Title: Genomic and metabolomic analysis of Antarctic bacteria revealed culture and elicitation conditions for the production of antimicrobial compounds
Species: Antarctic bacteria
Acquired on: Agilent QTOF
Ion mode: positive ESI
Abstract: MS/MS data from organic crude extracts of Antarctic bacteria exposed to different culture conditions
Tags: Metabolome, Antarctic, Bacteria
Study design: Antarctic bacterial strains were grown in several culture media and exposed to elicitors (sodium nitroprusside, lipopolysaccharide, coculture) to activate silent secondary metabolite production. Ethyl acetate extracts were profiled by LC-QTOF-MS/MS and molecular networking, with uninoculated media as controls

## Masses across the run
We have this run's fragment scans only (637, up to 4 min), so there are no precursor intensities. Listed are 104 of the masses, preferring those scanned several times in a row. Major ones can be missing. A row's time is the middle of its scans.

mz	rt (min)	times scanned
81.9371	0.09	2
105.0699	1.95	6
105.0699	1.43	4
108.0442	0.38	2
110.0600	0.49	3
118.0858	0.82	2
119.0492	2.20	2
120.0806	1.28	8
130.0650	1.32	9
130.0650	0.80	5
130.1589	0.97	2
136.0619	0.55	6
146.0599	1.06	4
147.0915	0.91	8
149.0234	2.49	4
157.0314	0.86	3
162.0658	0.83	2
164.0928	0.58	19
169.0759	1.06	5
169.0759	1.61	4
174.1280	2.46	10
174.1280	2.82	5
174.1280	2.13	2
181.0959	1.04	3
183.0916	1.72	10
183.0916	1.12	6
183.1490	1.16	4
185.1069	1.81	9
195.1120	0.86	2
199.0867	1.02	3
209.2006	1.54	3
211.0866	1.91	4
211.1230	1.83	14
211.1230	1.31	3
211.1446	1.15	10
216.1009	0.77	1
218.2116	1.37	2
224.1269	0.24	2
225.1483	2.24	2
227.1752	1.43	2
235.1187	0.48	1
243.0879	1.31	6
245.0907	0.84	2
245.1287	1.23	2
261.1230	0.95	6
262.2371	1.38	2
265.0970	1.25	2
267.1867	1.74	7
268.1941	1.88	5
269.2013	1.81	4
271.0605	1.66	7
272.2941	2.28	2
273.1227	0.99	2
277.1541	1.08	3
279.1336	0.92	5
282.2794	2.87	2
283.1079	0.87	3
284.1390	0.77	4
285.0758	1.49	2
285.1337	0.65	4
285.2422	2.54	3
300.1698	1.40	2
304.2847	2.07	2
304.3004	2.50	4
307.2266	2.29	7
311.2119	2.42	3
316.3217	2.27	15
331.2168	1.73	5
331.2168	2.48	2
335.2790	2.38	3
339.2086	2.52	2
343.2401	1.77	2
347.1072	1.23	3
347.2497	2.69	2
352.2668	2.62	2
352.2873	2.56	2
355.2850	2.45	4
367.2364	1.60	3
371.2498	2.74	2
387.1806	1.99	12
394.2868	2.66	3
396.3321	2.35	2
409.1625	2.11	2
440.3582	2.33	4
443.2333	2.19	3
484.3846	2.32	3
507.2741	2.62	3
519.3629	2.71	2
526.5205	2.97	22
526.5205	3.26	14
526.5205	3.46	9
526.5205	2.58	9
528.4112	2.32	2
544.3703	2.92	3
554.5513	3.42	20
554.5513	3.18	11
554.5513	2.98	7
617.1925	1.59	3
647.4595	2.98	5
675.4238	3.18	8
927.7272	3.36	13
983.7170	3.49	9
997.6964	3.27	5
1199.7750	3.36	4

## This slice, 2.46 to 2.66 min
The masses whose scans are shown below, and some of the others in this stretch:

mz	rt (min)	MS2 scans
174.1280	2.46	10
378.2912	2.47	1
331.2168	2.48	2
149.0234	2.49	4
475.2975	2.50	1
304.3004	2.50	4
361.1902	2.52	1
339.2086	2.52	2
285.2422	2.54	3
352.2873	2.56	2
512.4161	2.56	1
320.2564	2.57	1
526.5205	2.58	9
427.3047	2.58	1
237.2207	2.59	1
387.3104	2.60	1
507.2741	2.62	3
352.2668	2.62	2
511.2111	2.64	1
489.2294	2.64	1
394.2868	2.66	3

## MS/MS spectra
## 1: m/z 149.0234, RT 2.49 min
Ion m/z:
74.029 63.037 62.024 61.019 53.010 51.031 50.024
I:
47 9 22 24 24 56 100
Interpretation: Tentative composition C8H5O3+. Much of the strong signal is not assigned to this ion.

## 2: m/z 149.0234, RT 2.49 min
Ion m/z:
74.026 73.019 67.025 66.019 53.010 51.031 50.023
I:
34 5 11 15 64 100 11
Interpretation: Tentative composition C8H5O3+. Much of the strong signal is not assigned to this ion.

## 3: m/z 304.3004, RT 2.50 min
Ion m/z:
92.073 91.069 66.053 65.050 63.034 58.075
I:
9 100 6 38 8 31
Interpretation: Composition C21H38N+; not identified further. Much of the strong signal is not assigned to this ion.

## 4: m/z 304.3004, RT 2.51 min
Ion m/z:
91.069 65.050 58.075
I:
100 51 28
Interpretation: Composition C21H38N+; not identified further. Much of the strong signal is not assigned to this ion.

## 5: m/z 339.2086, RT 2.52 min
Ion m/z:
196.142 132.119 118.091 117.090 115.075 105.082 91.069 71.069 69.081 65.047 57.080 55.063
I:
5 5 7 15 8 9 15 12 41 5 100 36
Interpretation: Tentative composition C21H27N2O2+. A better scan would help confirm this. Much of the strong signal is not assigned to this ion.

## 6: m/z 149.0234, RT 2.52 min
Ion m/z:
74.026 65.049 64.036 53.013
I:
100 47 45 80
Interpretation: Tentative composition C8H5O3+. A better scan would help confirm this. Much of the strong signal is not assigned to this ion.

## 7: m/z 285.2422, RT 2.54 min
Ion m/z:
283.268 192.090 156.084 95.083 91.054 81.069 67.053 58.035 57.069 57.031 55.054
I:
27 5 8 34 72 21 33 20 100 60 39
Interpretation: C17H33O3+; most likely C17H32O3 as [M+H]+. No structure assigned. Likely class: Fatty Acyls.
Fragment ions:
- 55.054 = C4H7+
- 57.069 = C4H9+
- 67.053 = C5H7+
- 81.069 = C6H9+
- 91.054 = C7H7+

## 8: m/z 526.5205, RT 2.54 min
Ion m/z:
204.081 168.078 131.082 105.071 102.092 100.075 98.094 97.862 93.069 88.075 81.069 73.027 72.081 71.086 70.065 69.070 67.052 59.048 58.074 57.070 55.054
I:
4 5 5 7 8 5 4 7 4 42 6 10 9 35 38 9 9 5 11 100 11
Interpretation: Composition C33H68NO3+; not identified further.
Fragment ions:
- 55.054 = C4H7+
- 57.070 = C4H9+
- 59.048 = C3H7O+
- 69.070 = C5H9+
- 71.086 = C5H11+
- 73.027 = C3H5O2+
- 81.069 = C6H9+
- 93.069 = C7H9+
- 105.071 = C8H9+

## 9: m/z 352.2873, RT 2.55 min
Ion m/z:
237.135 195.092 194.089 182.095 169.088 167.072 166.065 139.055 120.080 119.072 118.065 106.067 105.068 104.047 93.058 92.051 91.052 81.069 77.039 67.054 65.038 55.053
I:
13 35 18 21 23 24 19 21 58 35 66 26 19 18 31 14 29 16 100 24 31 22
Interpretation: Low-mass fragments fit 77.039 C6H5+, 55.053 C4H7+.

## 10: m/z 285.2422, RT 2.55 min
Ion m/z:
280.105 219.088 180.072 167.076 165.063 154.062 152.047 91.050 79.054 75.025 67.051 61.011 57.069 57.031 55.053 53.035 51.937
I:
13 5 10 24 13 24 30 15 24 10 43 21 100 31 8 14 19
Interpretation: Tentative composition C17H33O3+. Much of the strong signal is not assigned to this ion.

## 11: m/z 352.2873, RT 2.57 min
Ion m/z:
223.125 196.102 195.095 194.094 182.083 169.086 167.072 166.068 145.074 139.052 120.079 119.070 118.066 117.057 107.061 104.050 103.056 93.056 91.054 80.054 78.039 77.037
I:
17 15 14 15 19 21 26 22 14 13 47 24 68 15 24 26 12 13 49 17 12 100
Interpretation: Low-mass fragments fit 104.050 C7H6N+.

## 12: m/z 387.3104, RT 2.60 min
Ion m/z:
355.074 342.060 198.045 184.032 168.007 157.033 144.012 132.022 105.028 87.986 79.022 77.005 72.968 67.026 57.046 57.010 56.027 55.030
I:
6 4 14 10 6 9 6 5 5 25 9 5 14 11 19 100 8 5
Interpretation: Composition C22H43O5+; not identified further. A better scan would help confirm this. Much of the strong signal is not assigned to this ion.

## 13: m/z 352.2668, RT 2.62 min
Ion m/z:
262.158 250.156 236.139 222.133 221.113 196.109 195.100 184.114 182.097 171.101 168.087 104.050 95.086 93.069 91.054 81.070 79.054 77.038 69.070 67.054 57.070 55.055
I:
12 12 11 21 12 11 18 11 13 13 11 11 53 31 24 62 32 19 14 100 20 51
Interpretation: Low-mass fragments fit 104.050 C7H6N+, 95.086 C7H11+, 77.038 C6H5+, 69.070 C5H9+, 57.070 C4H9+, 55.055 C4H7+. Formula candidates: C17H38NO6+, score 0.31.

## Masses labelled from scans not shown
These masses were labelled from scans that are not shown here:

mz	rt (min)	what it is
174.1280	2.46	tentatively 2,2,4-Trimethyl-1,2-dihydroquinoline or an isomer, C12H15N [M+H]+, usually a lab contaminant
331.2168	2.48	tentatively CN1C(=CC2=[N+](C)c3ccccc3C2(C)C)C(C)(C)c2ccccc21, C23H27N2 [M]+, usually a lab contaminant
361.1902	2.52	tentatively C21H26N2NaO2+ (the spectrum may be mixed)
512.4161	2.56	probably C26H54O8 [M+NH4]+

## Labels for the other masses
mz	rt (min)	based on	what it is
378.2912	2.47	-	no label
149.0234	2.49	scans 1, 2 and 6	tentatively C8H5O3+ (the spectrum may be mixed)
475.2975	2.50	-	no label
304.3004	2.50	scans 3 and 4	probably C21H38N+ (the spectrum may be mixed)
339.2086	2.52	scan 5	tentatively C21H27N2O2+ (the spectrum may be mixed)
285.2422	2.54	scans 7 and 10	probably C17H32O3 [M+H]+
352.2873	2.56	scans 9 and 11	no label
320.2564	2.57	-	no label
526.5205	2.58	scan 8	C33H68NO3+
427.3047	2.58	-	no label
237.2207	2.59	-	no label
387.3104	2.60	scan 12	probably C22H43O5+ (the spectrum may be mixed)
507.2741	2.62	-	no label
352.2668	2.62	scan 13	no label
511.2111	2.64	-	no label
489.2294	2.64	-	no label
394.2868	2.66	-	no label